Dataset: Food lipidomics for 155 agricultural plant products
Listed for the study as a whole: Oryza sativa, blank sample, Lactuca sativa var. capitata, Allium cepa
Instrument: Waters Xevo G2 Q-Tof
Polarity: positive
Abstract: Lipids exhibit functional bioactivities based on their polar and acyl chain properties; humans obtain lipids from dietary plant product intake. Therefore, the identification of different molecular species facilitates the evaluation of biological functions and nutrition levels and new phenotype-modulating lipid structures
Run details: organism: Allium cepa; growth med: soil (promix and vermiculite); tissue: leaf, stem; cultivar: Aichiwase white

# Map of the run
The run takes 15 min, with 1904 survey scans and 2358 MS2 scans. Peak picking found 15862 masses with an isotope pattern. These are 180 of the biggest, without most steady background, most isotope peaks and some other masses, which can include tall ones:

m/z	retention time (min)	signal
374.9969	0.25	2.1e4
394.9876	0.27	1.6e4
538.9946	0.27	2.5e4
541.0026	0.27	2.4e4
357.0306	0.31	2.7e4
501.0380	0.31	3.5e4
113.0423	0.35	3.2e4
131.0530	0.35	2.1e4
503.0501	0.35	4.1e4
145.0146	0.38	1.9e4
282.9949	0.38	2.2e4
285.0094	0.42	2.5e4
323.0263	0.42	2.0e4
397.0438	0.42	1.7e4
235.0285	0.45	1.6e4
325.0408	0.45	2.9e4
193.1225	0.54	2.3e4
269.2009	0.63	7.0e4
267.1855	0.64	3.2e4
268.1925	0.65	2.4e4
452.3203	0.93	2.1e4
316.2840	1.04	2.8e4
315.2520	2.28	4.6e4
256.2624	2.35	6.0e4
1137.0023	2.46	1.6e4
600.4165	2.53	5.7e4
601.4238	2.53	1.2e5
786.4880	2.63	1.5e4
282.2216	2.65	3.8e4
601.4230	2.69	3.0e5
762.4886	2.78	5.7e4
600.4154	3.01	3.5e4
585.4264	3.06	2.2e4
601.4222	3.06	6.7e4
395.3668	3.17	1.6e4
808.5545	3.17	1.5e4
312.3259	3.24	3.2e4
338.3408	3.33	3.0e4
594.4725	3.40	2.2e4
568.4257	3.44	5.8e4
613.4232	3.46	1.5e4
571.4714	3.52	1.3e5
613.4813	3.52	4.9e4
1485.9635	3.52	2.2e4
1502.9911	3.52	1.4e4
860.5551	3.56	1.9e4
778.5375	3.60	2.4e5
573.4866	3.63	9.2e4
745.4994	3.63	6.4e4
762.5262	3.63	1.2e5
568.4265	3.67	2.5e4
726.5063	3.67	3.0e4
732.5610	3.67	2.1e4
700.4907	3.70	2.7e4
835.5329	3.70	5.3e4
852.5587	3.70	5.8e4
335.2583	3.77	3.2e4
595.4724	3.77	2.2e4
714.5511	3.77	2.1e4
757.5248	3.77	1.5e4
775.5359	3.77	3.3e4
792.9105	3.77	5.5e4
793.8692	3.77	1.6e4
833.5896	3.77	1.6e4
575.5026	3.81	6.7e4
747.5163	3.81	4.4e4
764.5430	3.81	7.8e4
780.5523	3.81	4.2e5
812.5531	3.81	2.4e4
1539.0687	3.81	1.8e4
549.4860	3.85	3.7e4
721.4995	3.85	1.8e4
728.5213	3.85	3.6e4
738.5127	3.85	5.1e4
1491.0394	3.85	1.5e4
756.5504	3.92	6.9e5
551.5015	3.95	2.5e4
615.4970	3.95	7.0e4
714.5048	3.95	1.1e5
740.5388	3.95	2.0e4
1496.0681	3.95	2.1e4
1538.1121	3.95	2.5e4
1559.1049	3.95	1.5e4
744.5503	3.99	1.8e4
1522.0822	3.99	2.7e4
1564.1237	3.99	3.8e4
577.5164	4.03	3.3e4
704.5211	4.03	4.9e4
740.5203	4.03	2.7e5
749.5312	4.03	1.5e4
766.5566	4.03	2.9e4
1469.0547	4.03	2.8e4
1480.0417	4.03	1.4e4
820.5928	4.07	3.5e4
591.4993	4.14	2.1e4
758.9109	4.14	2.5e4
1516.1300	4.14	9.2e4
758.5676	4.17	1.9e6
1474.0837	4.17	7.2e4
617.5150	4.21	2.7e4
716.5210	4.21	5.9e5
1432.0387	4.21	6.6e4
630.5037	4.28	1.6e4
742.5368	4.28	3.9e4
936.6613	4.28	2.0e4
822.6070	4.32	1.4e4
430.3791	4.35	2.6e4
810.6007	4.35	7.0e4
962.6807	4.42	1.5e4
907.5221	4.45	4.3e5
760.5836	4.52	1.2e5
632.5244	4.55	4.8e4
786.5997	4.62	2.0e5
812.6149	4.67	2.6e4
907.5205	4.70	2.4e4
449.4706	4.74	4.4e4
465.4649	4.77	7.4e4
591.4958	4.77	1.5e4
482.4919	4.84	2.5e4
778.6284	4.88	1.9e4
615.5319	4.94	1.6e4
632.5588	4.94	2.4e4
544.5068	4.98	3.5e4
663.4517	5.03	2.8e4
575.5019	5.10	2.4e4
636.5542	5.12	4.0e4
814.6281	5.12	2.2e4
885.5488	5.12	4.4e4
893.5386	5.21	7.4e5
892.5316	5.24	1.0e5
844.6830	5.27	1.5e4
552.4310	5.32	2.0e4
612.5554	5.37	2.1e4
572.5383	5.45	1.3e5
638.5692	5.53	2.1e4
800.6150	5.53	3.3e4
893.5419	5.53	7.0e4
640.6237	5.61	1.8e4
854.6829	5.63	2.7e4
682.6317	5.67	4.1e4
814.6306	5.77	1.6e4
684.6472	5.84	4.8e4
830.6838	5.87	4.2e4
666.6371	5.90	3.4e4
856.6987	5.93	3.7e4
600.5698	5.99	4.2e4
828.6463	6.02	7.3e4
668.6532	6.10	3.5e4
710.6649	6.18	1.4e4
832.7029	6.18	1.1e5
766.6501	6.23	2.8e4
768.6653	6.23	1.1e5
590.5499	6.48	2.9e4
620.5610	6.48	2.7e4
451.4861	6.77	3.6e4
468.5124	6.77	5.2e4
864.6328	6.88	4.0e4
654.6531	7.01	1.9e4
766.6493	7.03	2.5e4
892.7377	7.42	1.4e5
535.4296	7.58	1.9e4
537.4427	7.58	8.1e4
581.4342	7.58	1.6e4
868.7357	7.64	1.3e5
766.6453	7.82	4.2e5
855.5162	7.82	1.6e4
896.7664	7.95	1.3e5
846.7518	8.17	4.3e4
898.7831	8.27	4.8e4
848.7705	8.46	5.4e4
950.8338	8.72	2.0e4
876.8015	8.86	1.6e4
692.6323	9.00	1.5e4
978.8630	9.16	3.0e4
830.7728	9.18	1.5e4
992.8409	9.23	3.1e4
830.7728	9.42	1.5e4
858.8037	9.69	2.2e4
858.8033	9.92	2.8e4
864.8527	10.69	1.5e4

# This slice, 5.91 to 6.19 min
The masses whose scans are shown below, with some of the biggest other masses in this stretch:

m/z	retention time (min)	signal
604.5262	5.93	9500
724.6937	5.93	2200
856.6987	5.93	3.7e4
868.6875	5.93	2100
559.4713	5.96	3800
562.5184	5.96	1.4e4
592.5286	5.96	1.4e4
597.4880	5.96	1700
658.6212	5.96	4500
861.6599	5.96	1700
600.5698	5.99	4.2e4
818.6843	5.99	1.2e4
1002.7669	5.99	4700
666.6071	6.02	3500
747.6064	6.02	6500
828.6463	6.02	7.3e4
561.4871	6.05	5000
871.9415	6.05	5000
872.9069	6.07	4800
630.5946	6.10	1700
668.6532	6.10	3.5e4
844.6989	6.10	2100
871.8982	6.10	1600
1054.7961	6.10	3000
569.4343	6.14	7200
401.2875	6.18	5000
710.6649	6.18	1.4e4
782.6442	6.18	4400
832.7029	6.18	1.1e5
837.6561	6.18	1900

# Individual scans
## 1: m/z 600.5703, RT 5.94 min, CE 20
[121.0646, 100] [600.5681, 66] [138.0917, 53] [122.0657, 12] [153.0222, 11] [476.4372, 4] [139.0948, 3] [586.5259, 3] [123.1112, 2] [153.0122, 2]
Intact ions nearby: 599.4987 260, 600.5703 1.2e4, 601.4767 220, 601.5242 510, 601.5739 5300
[M+H]+ of C40H73NO2; a weak lead is N-[2-(4-hydroxyphenyl)ethyl]dotriacontanamide, CCCCCCCCCCCCCCCCCCCCCCCCCCCCCCCC(=O)NCCc1ccc(O)cc1 or something close to it.
Fragment ions:
- 121.0646: C8H9O+
- 138.0917: C8H12NO+
- 600.5681: precursor

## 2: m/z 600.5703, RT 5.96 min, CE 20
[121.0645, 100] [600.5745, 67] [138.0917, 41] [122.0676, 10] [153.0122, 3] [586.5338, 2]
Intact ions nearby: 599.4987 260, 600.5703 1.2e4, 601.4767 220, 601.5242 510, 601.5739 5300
[M+H]+ of C40H73NO2; a weak lead is N-[2-(4-hydroxyphenyl)ethyl]dotriacontanamide, CCCCCCCCCCCCCCCCCCCCCCCCCCCCCCCC(=O)NCCc1ccc(O)cc1 or something close to it.
Fragment ions:
- 121.0645: C8H9O+
- 138.0917: C8H12NO+
- 600.5745: precursor

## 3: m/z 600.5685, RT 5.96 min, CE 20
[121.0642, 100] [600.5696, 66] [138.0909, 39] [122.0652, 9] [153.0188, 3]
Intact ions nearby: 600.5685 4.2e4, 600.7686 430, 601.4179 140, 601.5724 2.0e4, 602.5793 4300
[M+H]+ of C40H73NO2; a weak lead is N-[2-(4-hydroxyphenyl)ethyl]dotriacontanamide, CCCCCCCCCCCCCCCCCCCCCCCCCCCCCCCC(=O)NCCc1ccc(O)cc1 or something close to it. Likely class: Phenols.
Fragment ions:
- 121.0642: C8H9O+
- 138.0909: C8H12NO+
- 600.5696: precursor

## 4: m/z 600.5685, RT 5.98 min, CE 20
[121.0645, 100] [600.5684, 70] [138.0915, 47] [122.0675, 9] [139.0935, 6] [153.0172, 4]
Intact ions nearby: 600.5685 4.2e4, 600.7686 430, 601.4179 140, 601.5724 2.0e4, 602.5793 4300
[M+H]+ of C40H73NO2; a weak lead is N-[2-(4-hydroxyphenyl)ethyl]dotriacontanamide, CCCCCCCCCCCCCCCCCCCCCCCCCCCCCCCC(=O)NCCc1ccc(O)cc1 or something close to it.
Fragment ions:
- 121.0645: C8H9O+
- 138.0915: C8H12NO+
- 600.5684: precursor

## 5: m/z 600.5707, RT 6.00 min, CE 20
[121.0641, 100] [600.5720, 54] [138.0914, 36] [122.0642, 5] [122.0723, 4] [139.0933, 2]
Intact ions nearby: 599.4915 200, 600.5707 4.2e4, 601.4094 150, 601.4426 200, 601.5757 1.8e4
[M+H]+ of C40H73NO2; a weak lead is N-[2-(4-hydroxyphenyl)ethyl]dotriacontanamide, CCCCCCCCCCCCCCCCCCCCCCCCCCCCCCCC(=O)NCCc1ccc(O)cc1 or something close to it.
Fragment ions:
- 121.0641: C8H9O+
- 138.0914: C8H12NO+
- 600.5720: precursor

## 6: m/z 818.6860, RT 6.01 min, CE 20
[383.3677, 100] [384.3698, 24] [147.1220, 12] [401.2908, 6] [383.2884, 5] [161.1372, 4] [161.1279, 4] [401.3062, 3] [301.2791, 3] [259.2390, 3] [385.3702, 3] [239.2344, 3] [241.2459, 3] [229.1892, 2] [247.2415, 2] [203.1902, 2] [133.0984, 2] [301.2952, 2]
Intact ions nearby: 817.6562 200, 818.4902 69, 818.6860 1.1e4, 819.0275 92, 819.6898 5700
CCCCCCCCCCCCCCCC(=O)OCC1OC(OC2CCC3(C)C(=CCC4C3CCC3(C)C(C(C)CCC(C)C(C)C)CCC43)C2)C(O)C(O)C1O or a close isomer (C50H88O7, [M+NH4]+). This scan alone may not settle the call.
Fragment ions:
- 383.3677: C28H47+
- 401.2908: C22H41O6+

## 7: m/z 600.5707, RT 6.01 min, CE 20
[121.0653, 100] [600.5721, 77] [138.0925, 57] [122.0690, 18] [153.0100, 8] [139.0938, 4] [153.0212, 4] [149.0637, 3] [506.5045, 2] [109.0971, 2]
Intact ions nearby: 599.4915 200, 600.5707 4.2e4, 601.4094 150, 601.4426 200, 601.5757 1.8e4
[M+H]+ of C40H73NO2; a weak lead is N-[2-(4-hydroxyphenyl)ethyl]dotriacontanamide, CCCCCCCCCCCCCCCCCCCCCCCCCCCCCCCC(=O)NCCc1ccc(O)cc1 or something close to it.
Fragment ions:
- 121.0653: C8H9O+
- 138.0925: C8H12NO+
- 600.5721: precursor

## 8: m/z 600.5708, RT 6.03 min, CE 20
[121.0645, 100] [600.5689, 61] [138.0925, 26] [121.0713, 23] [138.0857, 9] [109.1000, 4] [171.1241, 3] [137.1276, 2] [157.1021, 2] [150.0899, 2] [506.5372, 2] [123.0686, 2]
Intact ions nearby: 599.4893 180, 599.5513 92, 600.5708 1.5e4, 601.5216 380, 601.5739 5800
[M+H]+ of C40H73NO2; probably N-[2-(4-hydroxyphenyl)ethyl]dotriacontanamide, CCCCCCCCCCCCCCCCCCCCCCCCCCCCCCCC(=O)NCCc1ccc(O)cc1 or a near isomer. Likely class: Phenols.
Fragment ions:
- 121.0645: C8H9O+
- 138.0925: C8H12NO+
- 600.5689: precursor

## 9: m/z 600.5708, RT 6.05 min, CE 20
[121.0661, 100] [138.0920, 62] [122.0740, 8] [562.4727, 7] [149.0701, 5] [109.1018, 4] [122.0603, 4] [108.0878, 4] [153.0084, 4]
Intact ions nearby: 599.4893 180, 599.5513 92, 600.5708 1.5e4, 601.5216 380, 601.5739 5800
[M+H]+ of C40H73NO2; a weak lead is N-[2-(4-hydroxyphenyl)ethyl]dotriacontanamide, CCCCCCCCCCCCCCCCCCCCCCCCCCCCCCCC(=O)NCCc1ccc(O)cc1 or something close to it.
Fragment ions:
- 121.0661: C8H9O+
- 138.0920: C8H12NO+

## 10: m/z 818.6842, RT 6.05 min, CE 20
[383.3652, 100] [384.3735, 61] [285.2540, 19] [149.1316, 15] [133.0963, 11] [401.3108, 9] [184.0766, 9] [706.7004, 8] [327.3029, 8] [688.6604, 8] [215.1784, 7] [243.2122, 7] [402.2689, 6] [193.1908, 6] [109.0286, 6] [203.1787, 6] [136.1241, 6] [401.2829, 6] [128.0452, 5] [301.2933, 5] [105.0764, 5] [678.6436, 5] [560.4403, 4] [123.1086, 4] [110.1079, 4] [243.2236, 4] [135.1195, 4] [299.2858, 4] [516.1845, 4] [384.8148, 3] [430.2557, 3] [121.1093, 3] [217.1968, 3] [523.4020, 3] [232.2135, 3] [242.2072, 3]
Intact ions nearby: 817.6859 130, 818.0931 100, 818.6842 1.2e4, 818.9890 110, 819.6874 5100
[M+NH4]+ of C50H88O7; probably CCCCCCCCCCCCCCCC(=O)OCC1OC(OC2CCC3(C)C(=CCC4C3CCC3(C)C(C(C)CCC(C)C(C)C)CCC43)C2)C(O)C(O)C1O or a near isomer. Likely class: Steroids and steroid derivatives.
Fragment ions:
- 109.0286: C6H5O2+
- 149.1316: C11H17+
- 184.0766: C12H10NO+
- 203.1787: C15H23+
- 215.1784: C16H23+
- 243.2122: C18H27+
- 327.3029: C24H39+
- 383.3652: C28H47+
- 401.2829: C29H37O+
- 678.6436: C43H84NO4+
- 688.6604: C45H86NO3+
Structure candidates for C50H88O7 [M+NH4]+, most likely first:
- CCCCCCCCCCCCCCCC(=O)OCC1OC(OC2CCC3(C)C(=CCC4C3CCC3(C)C(C(C)CCC(C)C(C)C)CCC43)C2)C(O)C(O)C1O 0.32
- none of these 0.68

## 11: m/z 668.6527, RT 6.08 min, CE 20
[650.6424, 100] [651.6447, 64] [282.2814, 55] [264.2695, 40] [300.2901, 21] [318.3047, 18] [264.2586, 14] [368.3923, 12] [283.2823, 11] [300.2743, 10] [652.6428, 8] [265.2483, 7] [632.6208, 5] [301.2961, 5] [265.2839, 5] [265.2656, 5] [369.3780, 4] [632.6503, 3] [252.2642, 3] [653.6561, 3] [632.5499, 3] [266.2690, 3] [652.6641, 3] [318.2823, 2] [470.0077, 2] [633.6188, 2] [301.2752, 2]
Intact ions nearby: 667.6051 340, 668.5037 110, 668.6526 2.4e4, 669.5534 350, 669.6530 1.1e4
Ion C42H86NO4+, likely [M+H]+ of C42H85NO4; structure open. This scan alone may not settle the call.
Fragment ions:
- 264.2695: C18H34N+
- 282.2814: C18H36NO+
- 300.2901: C18H38NO2+
- 650.6424: C42H84NO3+ loss of H2O

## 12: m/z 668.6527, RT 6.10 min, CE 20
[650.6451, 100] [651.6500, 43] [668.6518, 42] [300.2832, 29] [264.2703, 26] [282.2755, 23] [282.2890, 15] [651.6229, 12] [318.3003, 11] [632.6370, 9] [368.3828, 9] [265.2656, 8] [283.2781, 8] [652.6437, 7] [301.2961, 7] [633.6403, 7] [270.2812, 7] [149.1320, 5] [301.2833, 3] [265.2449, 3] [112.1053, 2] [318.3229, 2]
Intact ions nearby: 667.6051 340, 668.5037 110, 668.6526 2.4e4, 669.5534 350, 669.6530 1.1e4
Probably Cer 42:0;O3, C42H85NO4, as [M+H]+.
Fragment ions:
- 149.1320: C11H17+
- 264.2703: C18H34N+
- 270.2812: C17H36NO+
- 318.3003: C18H40NO3+
- 632.6370: C42H82NO2+ loss of 2 H2O
- 650.6451: C42H84NO3+ loss of H2O
- 668.6518: precursor

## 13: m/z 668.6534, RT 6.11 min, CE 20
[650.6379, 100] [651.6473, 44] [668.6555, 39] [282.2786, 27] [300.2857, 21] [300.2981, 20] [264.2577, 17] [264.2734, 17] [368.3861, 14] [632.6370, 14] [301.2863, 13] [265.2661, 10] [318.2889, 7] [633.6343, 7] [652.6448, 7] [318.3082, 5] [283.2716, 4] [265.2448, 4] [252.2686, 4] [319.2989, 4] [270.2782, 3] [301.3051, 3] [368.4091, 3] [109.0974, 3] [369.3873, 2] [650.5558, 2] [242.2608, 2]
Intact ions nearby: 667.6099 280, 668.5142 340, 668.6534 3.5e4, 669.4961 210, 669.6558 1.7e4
Composition C42H86NO4+; not identified further. This scan alone may not settle the call.

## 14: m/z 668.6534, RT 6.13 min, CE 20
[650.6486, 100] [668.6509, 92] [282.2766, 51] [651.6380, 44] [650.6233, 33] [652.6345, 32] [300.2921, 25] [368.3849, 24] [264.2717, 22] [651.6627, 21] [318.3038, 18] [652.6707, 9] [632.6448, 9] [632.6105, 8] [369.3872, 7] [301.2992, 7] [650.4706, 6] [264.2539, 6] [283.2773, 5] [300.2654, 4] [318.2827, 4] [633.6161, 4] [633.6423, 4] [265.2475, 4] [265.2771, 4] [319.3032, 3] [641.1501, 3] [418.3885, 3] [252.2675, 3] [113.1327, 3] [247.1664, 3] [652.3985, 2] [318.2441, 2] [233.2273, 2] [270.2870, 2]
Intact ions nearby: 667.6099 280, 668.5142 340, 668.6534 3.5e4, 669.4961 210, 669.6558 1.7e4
Ion C42H86NO4+, likely [M+H]+ of C42H85NO4; structure open. This scan alone may not settle the call.
Fragment ions:
- 300.2921: C18H38NO2+
- 650.6486: C42H84NO3+ loss of H2O
- 668.6509: precursor

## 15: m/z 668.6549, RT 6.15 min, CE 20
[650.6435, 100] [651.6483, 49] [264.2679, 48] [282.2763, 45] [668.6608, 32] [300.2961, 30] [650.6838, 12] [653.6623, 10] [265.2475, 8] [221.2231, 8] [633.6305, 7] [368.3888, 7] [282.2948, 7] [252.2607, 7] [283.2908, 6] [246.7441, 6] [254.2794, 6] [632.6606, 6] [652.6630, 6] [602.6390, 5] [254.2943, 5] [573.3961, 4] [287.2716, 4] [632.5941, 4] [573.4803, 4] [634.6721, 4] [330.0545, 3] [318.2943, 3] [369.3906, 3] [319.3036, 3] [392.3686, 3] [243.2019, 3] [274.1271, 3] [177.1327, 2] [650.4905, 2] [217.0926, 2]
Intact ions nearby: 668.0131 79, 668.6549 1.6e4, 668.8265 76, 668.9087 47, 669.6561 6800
Ion C42H86NO4+, likely [M+H]+ of C42H85NO4; structure open. This scan alone may not settle the call.
Fragment ions:
- 264.2679: C18H34N+
- 368.3888: C24H50NO+
- 650.6435: C42H84NO3+ loss of H2O
- 668.6608: precursor

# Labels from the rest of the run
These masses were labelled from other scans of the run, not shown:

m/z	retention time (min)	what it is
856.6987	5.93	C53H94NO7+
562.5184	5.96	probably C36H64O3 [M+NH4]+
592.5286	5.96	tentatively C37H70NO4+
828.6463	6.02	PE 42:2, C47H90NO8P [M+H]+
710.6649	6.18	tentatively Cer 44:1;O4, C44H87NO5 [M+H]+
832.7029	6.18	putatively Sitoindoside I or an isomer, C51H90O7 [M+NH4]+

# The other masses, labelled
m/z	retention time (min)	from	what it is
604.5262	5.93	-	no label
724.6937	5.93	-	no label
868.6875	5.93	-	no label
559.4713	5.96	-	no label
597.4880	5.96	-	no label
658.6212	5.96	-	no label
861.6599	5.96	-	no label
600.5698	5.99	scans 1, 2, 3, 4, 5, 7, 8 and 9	likely N-[2-(4-hydroxyphenyl)ethyl]dotriacontanamide or an isomer, C40H73NO2 [M+H]+
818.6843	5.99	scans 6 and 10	likely CCCCCCCCCCCCCCCC(=O)OCC1OC(OC2CCC3(C)C(=CCC4C3CCC3(C)C(C(C)CCC(C)C(C)C)CCC43)C2)C(O)C(O)C1O or an isomer, C50H88O7 [M+NH4]+
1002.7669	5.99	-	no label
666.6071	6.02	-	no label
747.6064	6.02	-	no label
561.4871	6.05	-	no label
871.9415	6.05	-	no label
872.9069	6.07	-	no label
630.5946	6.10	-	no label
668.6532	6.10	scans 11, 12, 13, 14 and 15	likely Cer 42:0;O3, C42H85NO4 [M+H]+
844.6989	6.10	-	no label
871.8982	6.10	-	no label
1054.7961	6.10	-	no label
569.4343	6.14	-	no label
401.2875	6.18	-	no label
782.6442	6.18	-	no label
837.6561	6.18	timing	probably [M+Na]+ of the molecule that gives 832.7029 (putatively Sitoindoside I or an isomer)

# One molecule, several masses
- At 6.18 min, 2 masses probably come from one molecule, putatively Sitoindoside I or an isomer (C51H90O7): 832.7029 [M+NH4]+ and 837.6561 [M+Na]+.